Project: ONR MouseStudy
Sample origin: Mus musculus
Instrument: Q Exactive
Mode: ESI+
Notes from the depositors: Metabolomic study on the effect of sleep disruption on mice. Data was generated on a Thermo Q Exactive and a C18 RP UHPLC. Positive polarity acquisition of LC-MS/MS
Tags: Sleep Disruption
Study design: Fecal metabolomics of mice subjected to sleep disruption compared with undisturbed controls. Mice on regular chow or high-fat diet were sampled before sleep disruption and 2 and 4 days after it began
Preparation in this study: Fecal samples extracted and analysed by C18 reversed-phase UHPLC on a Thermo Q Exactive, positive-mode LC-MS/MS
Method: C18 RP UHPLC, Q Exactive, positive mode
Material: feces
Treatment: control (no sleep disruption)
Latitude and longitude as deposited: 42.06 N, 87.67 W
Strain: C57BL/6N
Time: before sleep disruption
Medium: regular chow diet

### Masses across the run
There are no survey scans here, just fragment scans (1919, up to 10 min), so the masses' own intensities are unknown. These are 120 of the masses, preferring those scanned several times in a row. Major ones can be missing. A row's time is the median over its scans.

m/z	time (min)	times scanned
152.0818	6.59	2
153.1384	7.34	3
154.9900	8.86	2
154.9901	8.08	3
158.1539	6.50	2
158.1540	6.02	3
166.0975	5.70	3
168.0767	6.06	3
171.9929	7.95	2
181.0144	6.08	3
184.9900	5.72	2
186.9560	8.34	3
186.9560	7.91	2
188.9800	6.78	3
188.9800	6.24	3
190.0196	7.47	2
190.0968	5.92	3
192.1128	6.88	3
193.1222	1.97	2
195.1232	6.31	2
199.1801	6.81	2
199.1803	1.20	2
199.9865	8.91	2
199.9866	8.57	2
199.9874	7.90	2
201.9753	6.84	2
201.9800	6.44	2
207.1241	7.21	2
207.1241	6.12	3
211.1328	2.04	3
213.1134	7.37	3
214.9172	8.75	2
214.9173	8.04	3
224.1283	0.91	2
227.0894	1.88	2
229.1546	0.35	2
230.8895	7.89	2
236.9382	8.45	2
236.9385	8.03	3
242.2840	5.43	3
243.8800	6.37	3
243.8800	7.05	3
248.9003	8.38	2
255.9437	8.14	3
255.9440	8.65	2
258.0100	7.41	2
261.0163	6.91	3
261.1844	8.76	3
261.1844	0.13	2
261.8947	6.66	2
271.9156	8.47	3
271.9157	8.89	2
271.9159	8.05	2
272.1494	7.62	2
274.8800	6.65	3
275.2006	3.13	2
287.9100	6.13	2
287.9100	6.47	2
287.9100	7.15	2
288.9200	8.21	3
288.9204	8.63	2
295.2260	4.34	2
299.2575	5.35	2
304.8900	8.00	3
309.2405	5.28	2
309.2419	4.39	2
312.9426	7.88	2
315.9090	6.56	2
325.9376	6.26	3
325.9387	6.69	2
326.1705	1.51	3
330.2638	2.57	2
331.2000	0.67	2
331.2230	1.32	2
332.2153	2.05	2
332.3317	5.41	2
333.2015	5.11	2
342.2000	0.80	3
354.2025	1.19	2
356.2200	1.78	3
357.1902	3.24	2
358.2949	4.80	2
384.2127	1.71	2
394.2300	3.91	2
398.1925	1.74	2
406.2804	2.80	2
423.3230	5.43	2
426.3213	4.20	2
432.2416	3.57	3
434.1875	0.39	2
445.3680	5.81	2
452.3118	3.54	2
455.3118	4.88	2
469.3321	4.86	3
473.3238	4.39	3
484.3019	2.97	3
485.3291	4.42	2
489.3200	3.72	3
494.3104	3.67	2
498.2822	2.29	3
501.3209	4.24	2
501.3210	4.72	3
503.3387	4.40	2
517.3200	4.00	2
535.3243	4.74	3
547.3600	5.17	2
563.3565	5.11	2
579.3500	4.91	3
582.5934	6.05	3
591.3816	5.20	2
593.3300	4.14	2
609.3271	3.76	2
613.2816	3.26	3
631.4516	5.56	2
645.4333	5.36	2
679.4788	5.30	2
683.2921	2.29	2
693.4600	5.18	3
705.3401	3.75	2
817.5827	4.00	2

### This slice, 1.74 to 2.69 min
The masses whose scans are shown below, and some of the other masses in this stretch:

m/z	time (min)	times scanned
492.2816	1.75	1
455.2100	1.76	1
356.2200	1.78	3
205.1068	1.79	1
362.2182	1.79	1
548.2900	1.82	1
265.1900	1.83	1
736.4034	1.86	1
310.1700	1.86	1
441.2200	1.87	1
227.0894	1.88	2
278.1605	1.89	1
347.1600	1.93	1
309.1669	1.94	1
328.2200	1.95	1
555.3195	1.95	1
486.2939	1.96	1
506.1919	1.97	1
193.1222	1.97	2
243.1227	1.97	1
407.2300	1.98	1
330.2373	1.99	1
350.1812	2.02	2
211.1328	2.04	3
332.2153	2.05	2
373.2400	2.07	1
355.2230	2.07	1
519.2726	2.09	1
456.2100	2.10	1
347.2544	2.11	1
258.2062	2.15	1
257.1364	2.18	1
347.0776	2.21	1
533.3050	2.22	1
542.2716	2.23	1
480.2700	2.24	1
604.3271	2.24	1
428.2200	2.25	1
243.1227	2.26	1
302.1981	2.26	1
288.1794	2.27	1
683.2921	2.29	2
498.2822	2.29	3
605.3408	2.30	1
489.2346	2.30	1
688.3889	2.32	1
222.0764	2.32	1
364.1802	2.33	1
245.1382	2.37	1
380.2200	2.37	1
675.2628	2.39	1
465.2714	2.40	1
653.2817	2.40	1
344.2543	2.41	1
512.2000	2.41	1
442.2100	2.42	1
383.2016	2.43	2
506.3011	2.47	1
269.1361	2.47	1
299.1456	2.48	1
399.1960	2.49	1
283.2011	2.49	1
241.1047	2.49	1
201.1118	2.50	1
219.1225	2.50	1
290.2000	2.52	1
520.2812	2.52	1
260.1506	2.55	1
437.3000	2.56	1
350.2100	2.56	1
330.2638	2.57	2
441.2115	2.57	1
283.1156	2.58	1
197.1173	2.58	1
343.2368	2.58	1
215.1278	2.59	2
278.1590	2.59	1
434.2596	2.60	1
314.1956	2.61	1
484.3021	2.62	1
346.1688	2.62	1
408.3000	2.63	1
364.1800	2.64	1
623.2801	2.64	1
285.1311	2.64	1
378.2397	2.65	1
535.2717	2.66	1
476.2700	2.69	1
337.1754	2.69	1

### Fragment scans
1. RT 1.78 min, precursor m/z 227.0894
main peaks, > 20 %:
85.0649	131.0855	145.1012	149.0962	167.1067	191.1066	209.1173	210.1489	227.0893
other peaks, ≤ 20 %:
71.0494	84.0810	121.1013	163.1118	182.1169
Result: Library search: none. No confident formula. Small ions: 84.0810 C5H10N+. Commonly read as 84.0810 (lysine or pipecolate immonium), though other structures fit.

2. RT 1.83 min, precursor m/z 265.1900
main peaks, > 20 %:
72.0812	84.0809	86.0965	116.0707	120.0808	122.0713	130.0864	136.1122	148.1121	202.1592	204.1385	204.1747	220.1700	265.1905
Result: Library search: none. No confident formula. Losses from the precursor: CH3NO to 220.1700. Small ions: 148.1121 C10H14N+, 136.1122 C9H14N+, 120.0808 C8H10N+, 116.0707 C5H10NO2+, 86.0965 C5H12N+, 84.0809 C5H10N+, 72.0812 C4H10N+. Commonly read as 120.0808 (phenylalanine immonium), 86.0965 (leucine or isoleucine immonium), 84.0809 (lysine or pipecolate immonium), though other structures fit.

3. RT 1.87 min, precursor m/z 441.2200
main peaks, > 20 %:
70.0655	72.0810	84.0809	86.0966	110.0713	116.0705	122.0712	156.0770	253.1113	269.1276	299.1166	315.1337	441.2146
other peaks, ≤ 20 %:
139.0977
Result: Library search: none. No confident formula. Small ions: 116.0705 C5H10NO2+, 86.0966 C5H12N+, 84.0809 C5H10N+, 72.0810 C4H10N+, 70.0655 C4H8N+. Commonly read as 86.0966 (leucine or isoleucine immonium), 84.0809 (lysine or pipecolate immonium), 70.0655 (proline immonium), though other structures fit.

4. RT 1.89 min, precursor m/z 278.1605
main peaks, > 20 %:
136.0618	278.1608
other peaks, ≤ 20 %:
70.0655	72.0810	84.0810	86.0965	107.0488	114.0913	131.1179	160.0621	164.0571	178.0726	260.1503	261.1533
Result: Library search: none. No confident formula. Losses from the precursor: H2O to 260.1503. Small ions: 86.0965 C5H12N+, 84.0810 C5H10N+, 72.0810 C4H10N+, 70.0655 C4H8N+.

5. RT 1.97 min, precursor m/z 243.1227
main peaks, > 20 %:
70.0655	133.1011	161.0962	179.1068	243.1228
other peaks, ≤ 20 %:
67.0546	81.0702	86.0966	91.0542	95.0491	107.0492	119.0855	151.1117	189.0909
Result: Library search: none. No confident formula. Losses from the precursor: 3 H2O to 189.0909, CH2O2 + H2O to 179.1068, C6H10O5 to 81.0702. Small ions: 119.0855 C9H11+, 91.0542 C7H7+, 86.0966 C5H12N+, 81.0702 C6H9+, 70.0655 C4H8N+, 67.0546 C5H7+. Commonly read as 91.0542 (benzyl or tropylium), 86.0966 (leucine or isoleucine immonium), 70.0655 (proline immonium), though other structures fit.

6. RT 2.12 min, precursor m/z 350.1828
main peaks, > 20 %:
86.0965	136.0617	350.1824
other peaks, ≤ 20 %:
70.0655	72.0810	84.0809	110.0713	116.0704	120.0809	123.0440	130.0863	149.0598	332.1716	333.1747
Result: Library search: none. No confident formula. Losses from the precursor: H2O to 332.1716. Small ions: 120.0809 C8H10N+, 116.0704 C5H10NO2+, 86.0965 C5H12N+, 84.0809 C5H10N+, 72.0810 C4H10N+, 70.0655 C4H8N+. Commonly read as 120.0809 (phenylalanine immonium), 86.0965 (leucine or isoleucine immonium), 84.0809 (lysine or pipecolate immonium), though other structures fit.

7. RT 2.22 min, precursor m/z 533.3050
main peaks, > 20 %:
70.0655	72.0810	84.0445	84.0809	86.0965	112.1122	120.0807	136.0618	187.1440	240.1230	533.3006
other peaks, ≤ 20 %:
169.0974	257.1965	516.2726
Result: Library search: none. No confident formula. Small ions: 120.0807 C8H10N+, 112.1122 C7H14N+, 86.0965 C5H12N+, 84.0809 C5H10N+, 84.0445 C4H6NO+, 72.0810 C4H10N+, 70.0655 C4H8N+. Commonly read as 120.0807 (phenylalanine immonium), 86.0965 (leucine or isoleucine immonium), 84.0809 (lysine or pipecolate immonium), though other structures fit.

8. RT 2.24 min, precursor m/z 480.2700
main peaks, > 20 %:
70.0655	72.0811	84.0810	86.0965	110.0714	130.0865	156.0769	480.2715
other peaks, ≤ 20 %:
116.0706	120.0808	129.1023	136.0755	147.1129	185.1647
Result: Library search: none. Formula candidates: C24H38N3O7+, score 0.40. Small ions: 120.0808 C8H10N+, 116.0706 C5H10NO2+, 86.0965 C5H12N+, 84.0810 C5H10N+, 72.0811 C4H10N+, 70.0655 C4H8N+. Commonly read as 120.0808 (phenylalanine immonium), 86.0965 (leucine or isoleucine immonium), 84.0810 (lysine or pipecolate immonium), though other structures fit.

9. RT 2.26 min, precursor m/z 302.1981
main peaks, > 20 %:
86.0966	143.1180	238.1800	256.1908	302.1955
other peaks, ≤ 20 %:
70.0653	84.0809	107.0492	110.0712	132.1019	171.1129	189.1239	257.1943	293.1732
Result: Ion C15H28NO5+, likely [M+H]+ of C15H27NO5; structure open.
Peak formulas, by exact mass:
- 70.0653: C4H8N+
- 84.0809: C5H10N+
- 86.0966: C5H12N+
- 107.0492: C7H7O+
- 132.1019: C6H14NO2+
- 238.1800: C14H24NO2+
- 256.1908: C14H26NO3+
- 302.1955: C15H28NO5+ precursor

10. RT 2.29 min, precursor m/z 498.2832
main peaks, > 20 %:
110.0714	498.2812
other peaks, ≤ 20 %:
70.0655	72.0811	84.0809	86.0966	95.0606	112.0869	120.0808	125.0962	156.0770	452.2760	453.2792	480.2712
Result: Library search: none. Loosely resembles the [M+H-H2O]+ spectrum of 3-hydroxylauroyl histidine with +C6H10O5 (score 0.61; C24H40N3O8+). Formula candidates: C24H40N3O8+, score 0.31. Losses from the precursor: H2O to 480.2712, CH2O2 to 452.2760. Small ions: 120.0808 C8H10N+, 95.0606 C5H7N2+, 86.0966 C5H12N+, 84.0809 C5H10N+, 72.0811 C4H10N+, 70.0655 C4H8N+. Commonly read as 86.0966 (leucine or isoleucine immonium), 84.0809 (lysine or pipecolate immonium), 70.0655 (proline immonium), though other structures fit.

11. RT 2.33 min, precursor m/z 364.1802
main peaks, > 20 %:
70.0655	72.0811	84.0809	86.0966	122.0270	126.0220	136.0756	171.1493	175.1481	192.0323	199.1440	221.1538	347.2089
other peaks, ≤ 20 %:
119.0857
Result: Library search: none. No confident formula. Small ions: 119.0857 C9H11+, 86.0966 C5H12N+, 84.0809 C5H10N+, 72.0811 C4H10N+, 70.0655 C4H8N+. Commonly read as 86.0966 (leucine or isoleucine immonium), 84.0809 (lysine or pipecolate immonium), 70.0655 (proline immonium), though other structures fit.

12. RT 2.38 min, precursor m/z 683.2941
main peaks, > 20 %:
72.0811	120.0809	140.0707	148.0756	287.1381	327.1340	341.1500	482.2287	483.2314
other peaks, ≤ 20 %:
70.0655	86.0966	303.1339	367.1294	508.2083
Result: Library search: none. No confident formula. Small ions: 120.0809 C8H10N+, 86.0966 C5H12N+, 72.0811 C4H10N+, 70.0655 C4H8N+. Commonly read as 120.0809 (phenylalanine immonium), 86.0966 (leucine or isoleucine immonium), 70.0655 (proline immonium), though other structures fit.

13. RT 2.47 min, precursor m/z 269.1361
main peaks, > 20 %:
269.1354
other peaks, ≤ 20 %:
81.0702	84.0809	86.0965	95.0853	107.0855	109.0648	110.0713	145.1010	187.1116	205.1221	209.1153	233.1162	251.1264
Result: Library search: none. No confident formula. Losses from the precursor: H2O to 251.1264, 2 H2O to 233.1162, C2H4O2 to 209.1153. Small ions: 145.1010 C11H13+, 107.0855 C8H11+, 95.0853 C7H11+, 86.0965 C5H12N+, 84.0809 C5H10N+, 81.0702 C6H9+. Commonly read as 86.0965 (leucine or isoleucine immonium), 84.0809 (lysine or pipecolate immonium), though other structures fit.

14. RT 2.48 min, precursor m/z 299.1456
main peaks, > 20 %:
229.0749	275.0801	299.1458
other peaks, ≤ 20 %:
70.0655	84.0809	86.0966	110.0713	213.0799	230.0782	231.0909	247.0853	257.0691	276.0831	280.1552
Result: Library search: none. No confident formula. Small ions: 86.0966 C5H12N+, 84.0809 C5H10N+, 70.0655 C4H8N+. Commonly read as 84.0809 (lysine or pipecolate immonium), though other structures fit.

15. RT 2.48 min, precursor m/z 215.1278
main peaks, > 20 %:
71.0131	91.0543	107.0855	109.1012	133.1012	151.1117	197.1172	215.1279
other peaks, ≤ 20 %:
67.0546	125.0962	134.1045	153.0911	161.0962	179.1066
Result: A weak lead: FA 11:2;O2, C11H18O4, [M+H]+.
Peak formulas, by exact mass:
- 67.0546: C5H7+
- 71.0131: C3H3O2+
- 91.0543: C7H7+
- 107.0855: C8H11+
- 109.1012: C8H13+
- 125.0962: C8H13O+
- 151.1117: C10H15O+
- 153.0911: C9H13O2+
- 161.0962: C11H13O+
- 179.1066: C11H15O2+
- 197.1172: C11H17O3+
- 215.1279: C11H19O4+ precursor

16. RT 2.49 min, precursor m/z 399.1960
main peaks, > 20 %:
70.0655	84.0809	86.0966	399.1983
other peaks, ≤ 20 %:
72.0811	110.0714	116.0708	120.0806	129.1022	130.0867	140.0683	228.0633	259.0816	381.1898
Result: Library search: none. No confident formula. Small ions: 130.0867 C6H12NO2+, 120.0806 C8H10N+, 116.0708 C5H10NO2+, 86.0966 C5H12N+, 84.0809 C5H10N+, 72.0811 C4H10N+, 70.0655 C4H8N+. Commonly read as 120.0806 (phenylalanine immonium), 86.0966 (leucine or isoleucine immonium), 84.0809 (lysine or pipecolate immonium), though other structures fit.

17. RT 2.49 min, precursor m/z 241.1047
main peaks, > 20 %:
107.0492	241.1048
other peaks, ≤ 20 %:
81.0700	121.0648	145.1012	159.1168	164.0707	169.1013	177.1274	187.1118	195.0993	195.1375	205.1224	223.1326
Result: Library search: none. No confident formula. Losses from the precursor: CH2O2 to 195.0993. Small ions: 169.1013 C13H13+, 81.0700 C6H9+.

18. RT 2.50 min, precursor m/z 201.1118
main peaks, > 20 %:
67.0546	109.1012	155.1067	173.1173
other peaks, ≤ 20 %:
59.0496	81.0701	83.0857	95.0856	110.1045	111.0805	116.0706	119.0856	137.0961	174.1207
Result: Tentatively Camphoric acid, CC1(C(=O)O)CCC(C(=O)O)C1(C)C (C10H16O4, [M+H]+).
Chance of each structure for C10H16O4 [M+H]+:
- Camphoric acid, CC1(C(=O)O)CCC(C(=O)O)C1(C)C 0.62
- something else 0.38
Peak formulas, by exact mass:
- 67.0546: C5H7+
- 83.0857: C6H11+
- 95.0856: C7H11+
- 109.1012: C8H13+
- 119.0856: C9H11+
- 137.0961: C9H13O+
- 155.1067: C9H15O2+
- 173.1173: C9H17O3+

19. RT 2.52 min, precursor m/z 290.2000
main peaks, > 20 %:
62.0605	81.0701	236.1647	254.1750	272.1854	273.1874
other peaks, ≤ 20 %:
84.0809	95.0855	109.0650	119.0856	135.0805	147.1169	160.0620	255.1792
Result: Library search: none. No confident formula. Small ions: 95.0855 C7H11+, 84.0809 C5H10N+, 81.0701 C6H9+, 62.0605 C2H8NO+.

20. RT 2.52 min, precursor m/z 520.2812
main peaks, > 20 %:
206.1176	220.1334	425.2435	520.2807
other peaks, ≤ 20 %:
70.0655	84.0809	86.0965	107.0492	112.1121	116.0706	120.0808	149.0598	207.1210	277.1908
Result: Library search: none. No confident formula. Small ions: 120.0808 C8H10N+, 116.0706 C5H10NO2+, 112.1121 C7H14N+, 86.0965 C5H12N+, 84.0809 C5H10N+, 70.0655 C4H8N+.

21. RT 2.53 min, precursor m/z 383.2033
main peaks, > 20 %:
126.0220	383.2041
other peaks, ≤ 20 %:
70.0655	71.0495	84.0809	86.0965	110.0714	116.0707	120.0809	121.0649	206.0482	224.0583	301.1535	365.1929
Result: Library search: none. No confident formula. Losses from the precursor: H2O to 365.1929. Small ions: 120.0809 C8H10N+, 116.0707 C5H10NO2+, 86.0965 C5H12N+, 84.0809 C5H10N+, 71.0495 C4H7O+, 70.0655 C4H8N+. Commonly read as 120.0809 (phenylalanine immonium), 86.0965 (leucine or isoleucine immonium), 84.0809 (lysine or pipecolate immonium), though other structures fit.

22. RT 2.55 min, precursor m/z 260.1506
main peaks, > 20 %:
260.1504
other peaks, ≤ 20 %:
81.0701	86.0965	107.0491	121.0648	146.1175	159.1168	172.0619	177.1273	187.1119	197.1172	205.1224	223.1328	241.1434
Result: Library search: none. No confident formula. Small ions: 86.0965 C5H12N+, 81.0701 C6H9+. Commonly read as 86.0965 (leucine or isoleucine immonium), though other structures fit.

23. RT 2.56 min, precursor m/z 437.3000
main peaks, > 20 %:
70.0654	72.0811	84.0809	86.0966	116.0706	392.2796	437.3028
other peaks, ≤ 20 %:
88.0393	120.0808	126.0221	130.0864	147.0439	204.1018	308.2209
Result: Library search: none. Formula candidates: C24H41N2O5+, score 0.41. Losses from the precursor: CH3NO to 392.2796. Small ions: 120.0808 C8H10N+, 116.0706 C5H10NO2+, 88.0393 C3H6NO2+, 86.0966 C5H12N+, 84.0809 C5H10N+, 72.0811 C4H10N+, 70.0654 C4H8N+. Commonly read as 120.0808 (phenylalanine immonium), 86.0966 (leucine or isoleucine immonium), 84.0809 (lysine or pipecolate immonium), though other structures fit.

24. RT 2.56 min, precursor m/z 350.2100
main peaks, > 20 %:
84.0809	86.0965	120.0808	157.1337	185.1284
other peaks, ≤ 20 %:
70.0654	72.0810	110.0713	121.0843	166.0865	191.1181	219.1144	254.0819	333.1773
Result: Ion C18H28N3O4+, likely [M+H]+ of C18H27N3O4; structure open. A better scan would help confirm this.
Chance of each structure for C18H27N3O4 [M+H]+:
- Ala-Ile-Phe, CCC(C)C(NC(=O)C(C)N)C(=O)NC(Cc1ccccc1)C(=O)O 0.06
- Leu-Ala-Phe, CC(C)CC(N)C(=O)NC(C)C(=O)NC(Cc1ccccc1)C(=O)O 0.04
- something else 0.90
Peak formulas, by exact mass:
- 70.0654: C4H8N+
- 72.0810: C4H10N+
- 84.0809: C5H10N+
- 86.0965: C5H12N+
- 110.0713: C5H8N3+
- 120.0808: C8H10N+
- 157.1337: C8H17N2O+
- 166.0865: C9H12NO2+
- 185.1284: C9H17N2O2+
- 191.1181: C11H15N2O+

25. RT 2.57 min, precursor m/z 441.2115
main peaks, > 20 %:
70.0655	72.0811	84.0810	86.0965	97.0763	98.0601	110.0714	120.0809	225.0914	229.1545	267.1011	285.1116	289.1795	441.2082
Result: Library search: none. No confident formula. Small ions: 120.0809 C8H10N+, 97.0763 C5H9N2+, 86.0965 C5H12N+, 84.0810 C5H10N+, 72.0811 C4H10N+, 70.0655 C4H8N+. Commonly read as 120.0809 (phenylalanine immonium), 86.0965 (leucine or isoleucine immonium), 84.0810 (lysine or pipecolate immonium), though other structures fit.

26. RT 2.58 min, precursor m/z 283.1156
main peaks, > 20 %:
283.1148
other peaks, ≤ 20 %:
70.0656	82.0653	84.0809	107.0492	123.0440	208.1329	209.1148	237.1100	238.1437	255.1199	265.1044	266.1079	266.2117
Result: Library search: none. Formula candidates: C13H16N4NaO2+, score 0.09. Losses from the precursor: H2O to 265.1044, CO to 255.1199, CH2O2 to 237.1100, C2H2O3 to 209.1148. Small ions: 84.0809 C5H10N+, 82.0653 C5H8N+, 70.0656 C4H8N+. Commonly read as 84.0809 (lysine or pipecolate immonium), 70.0656 (proline immonium), though other structures fit.

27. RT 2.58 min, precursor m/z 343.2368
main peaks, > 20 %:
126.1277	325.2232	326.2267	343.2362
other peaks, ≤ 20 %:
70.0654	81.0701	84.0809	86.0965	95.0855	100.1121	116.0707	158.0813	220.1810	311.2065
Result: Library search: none. No confident formula. Small ions: 126.1277 C8H16N+, 116.0707 C5H10NO2+, 100.1121 C6H14N+, 95.0855 C7H11+, 86.0965 C5H12N+, 84.0809 C5H10N+, 70.0654 C4H8N+.

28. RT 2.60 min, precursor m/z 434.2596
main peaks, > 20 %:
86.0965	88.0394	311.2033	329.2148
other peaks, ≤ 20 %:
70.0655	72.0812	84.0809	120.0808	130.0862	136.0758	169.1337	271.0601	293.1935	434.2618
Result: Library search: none. No confident formula. Small ions: 120.0808 C8H10N+, 88.0394 C3H6NO2+, 86.0965 C5H12N+, 84.0809 C5H10N+, 72.0812 C4H10N+, 70.0655 C4H8N+. Commonly read as 86.0965 (leucine or isoleucine immonium), though other structures fit.

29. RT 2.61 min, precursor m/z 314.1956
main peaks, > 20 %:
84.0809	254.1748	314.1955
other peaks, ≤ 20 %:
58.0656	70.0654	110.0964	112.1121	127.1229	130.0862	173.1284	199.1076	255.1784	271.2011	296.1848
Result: Best ion formula, uncertain: C16H28NO5+. This spectrum alone may not be enough to confirm it.
Peak formulas, by exact mass:
- 254.1748: C14H24NO3+
- 296.1848: C16H26NO4+
- 314.1955: C16H28NO5+ precursor

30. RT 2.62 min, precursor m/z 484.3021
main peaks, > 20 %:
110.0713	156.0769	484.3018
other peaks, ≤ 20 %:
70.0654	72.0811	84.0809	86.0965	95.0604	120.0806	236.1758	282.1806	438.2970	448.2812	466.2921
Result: Best ion formula, uncertain: C24H42N3O7+.
Peak formulas, by exact mass:
- 70.0654: C4H8N+
- 72.0811: C4H10N+
- 84.0809: C5H10N+
- 86.0965: C5H12N+
- 95.0604: C5H7N2+
- 110.0713: C5H8N3+
- 120.0806: C8H10N+
- 156.0769: C6H10N3O2+
- 236.1758: C13H22N3O+
- 282.1806: C14H24N3O3+
- 438.2970: C23H40N3O5+
- 448.2812: C24H38N3O5+
- 466.2921: C24H40N3O6+
- 484.3018: C24H42N3O7+ precursor

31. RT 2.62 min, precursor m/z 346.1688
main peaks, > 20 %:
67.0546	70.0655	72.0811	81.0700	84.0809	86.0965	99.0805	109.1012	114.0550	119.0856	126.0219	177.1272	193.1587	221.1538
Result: The ion is C16H28NO5S+. A better scan would help confirm this.
Peak formulas, by exact mass:
- 67.0546: C5H7+
- 70.0655: C4H8N+
- 72.0811: C4H10N+
- 81.0700: C6H9+
- 84.0809: C5H10N+
- 86.0965: C5H12N+
- 99.0805: C6H11O+
- 109.1012: C8H13+
- 114.0550: C5H8NO2+
- 119.0856: C9H11+
- 126.0219: C2H8NO3S+
- 177.1272: C12H17O+
- 193.1587: C13H21O+
- 221.1538: C14H21O2+

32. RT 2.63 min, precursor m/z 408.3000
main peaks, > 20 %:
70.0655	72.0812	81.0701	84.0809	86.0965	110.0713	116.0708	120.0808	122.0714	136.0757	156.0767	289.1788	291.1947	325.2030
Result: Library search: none. No confident formula. Small ions: 120.0808 C8H10N+, 116.0708 C5H10NO2+, 86.0965 C5H12N+, 84.0809 C5H10N+, 81.0701 C6H9+, 72.0812 C4H10N+, 70.0655 C4H8N+. Commonly read as 120.0808 (phenylalanine immonium), 86.0965 (leucine or isoleucine immonium), 84.0809 (lysine or pipecolate immonium), though other structures fit.

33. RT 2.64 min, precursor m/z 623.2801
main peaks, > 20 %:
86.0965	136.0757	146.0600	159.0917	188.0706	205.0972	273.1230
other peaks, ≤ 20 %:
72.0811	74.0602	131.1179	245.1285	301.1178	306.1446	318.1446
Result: Best ion formula, uncertain: C31H39N6O8+.
Peak formulas, by exact mass:
- 72.0811: C4H10N+
- 74.0602: C3H8NO+
- 86.0965: C5H12N+
- 131.1179: C6H15N2O+
- 136.0757: C8H10NO+
- 146.0600: C9H8NO+
- 159.0917: C10H11N2+
- 188.0706: C11H10NO2+
- 205.0972: C11H13N2O2+
- 245.1285: C14H17N2O2+
- 273.1230: C15H17N2O3+
- 306.1446: C15H20N3O4+
- 318.1446: C16H20N3O4+

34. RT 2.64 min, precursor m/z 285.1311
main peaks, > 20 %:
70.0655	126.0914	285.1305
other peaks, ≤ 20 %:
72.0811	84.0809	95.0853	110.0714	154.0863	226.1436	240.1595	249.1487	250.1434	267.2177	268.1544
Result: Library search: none. No confident formula. Small ions: 95.0853 C7H11+, 84.0809 C5H10N+, 72.0811 C4H10N+, 70.0655 C4H8N+. Commonly read as 84.0809 (lysine or pipecolate immonium), 70.0655 (proline immonium), though other structures fit.

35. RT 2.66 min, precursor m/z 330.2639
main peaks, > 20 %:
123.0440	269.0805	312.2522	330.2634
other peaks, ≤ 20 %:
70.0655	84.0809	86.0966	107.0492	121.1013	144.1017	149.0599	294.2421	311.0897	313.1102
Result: Ion C18H36NO4+, likely [M+H]+ of C18H35NO4; structure open.
Peak formulas, by exact mass:
- 70.0655: C4H8N+
- 84.0809: C5H10N+
- 86.0966: C5H12N+
- 107.0492: C7H7O+
- 123.0440: C7H7O2+
- 144.1017: C7H14NO2+
- 149.0599: C9H9O2+
- 294.2421: C18H32NO2+
- 312.2522: C18H34NO3+
- 330.2634: C18H36NO4+ precursor

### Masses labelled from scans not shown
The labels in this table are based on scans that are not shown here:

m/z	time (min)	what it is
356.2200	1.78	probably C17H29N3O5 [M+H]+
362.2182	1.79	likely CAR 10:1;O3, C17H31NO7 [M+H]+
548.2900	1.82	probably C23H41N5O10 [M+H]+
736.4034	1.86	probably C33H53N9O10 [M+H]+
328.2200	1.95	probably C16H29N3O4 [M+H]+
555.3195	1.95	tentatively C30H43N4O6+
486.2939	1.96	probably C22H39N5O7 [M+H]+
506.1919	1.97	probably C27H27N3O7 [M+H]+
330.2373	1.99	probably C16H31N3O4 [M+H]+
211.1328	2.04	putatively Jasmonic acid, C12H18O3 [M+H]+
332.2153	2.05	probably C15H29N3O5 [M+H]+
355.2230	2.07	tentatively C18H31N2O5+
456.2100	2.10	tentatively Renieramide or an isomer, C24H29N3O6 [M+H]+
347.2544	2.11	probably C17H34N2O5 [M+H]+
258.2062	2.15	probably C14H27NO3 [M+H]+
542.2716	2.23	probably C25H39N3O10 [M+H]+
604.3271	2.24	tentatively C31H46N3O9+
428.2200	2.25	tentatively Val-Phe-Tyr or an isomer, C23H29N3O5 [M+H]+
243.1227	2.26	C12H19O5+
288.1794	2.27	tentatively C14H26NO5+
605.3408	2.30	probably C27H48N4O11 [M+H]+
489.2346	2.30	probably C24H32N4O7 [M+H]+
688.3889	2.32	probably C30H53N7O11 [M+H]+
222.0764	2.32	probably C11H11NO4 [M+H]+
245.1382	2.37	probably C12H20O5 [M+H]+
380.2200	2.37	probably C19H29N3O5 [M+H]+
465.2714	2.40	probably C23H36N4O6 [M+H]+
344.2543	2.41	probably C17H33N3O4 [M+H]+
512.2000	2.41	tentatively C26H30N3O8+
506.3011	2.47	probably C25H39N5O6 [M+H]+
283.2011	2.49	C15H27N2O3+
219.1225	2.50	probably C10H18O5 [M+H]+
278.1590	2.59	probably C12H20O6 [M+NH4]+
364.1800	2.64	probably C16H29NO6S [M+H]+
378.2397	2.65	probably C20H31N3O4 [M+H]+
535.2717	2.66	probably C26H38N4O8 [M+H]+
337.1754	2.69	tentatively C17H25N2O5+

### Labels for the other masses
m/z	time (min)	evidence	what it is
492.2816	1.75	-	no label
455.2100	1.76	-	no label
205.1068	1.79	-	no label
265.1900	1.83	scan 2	no label
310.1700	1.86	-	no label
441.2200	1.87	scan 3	no label
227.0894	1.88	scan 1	no label
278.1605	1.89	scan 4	no label
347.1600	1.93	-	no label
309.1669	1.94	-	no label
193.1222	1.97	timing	probably [M+H-H2O]+ of the molecule that gives 211.1328 (putatively Jasmonic acid)
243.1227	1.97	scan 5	no label
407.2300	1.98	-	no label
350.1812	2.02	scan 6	no label
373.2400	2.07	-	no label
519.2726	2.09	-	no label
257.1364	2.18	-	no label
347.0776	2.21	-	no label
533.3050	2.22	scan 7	no label
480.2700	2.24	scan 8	no label
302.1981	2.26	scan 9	probably C15H27NO5 [M+H]+
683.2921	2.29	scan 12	no label
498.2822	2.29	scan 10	no label
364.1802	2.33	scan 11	no label
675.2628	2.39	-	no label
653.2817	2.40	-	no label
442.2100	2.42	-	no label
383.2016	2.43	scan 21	no label
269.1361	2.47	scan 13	no label
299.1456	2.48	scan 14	no label
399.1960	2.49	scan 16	no label
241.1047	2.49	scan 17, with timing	probably [M+Na]+ of the molecule that gives 219.1225 (C10H18O5)
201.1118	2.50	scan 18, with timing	tentatively Camphoric acid, C10H16O4 [M+H]+, though it may just be [M+H-H2O]+ of the molecule that gives 219.1225 (C10H18O5)
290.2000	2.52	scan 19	no label
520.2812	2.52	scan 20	no label
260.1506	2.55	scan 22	no label
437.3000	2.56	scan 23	no label
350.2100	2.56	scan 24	probably C18H27N3O4 [M+H]+
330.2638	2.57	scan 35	probably C18H35NO4 [M+H]+
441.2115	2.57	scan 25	no label
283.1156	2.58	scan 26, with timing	probably [M+Na]+ of the molecule that gives 278.1590 (C12H20O6)
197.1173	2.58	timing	probably [M+H-H2O]+ of the molecule that gives 215.1278 (tentatively FA 11:2;O2)
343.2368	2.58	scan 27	no label
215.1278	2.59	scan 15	tentatively FA 11:2;O2, C11H18O4 [M+H]+
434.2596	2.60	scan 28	no label
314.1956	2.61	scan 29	tentatively C16H28NO5+
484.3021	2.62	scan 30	tentatively C24H42N3O7+
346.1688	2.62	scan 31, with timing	probably [M+H-H2O]+ of the molecule that gives 364.1800 (C16H29NO6S)
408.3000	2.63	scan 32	no label
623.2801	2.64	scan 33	tentatively C31H39N6O8+
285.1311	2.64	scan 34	no label
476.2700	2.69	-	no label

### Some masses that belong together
- At 2.04 min, 2 masses probably come from one molecule, putatively Jasmonic acid (C12H18O3): 211.1328 [M+H]+ and 193.1222 [M+H-H2O]+.
- At 2.50 min, 2 masses probably come from one molecule, C10H18O5: 219.1225 [M+H]+ and 241.1047 [M+Na]+.
- At 2.59 min, 2 masses probably come from one molecule, tentatively FA 11:2;O2 (C11H18O4): 215.1278 [M+H]+ and 197.1173 [M+H-H2O]+.
- At 2.59 min, 2 masses probably come from one molecule, C12H20O6: 278.1590 [M+NH4]+ and 283.1156 [M+Na]+.
- At 2.64 min, 2 masses probably come from one molecule, C16H29NO6S: 364.1800 [M+H]+ and 346.1688 [M+H-H2O]+.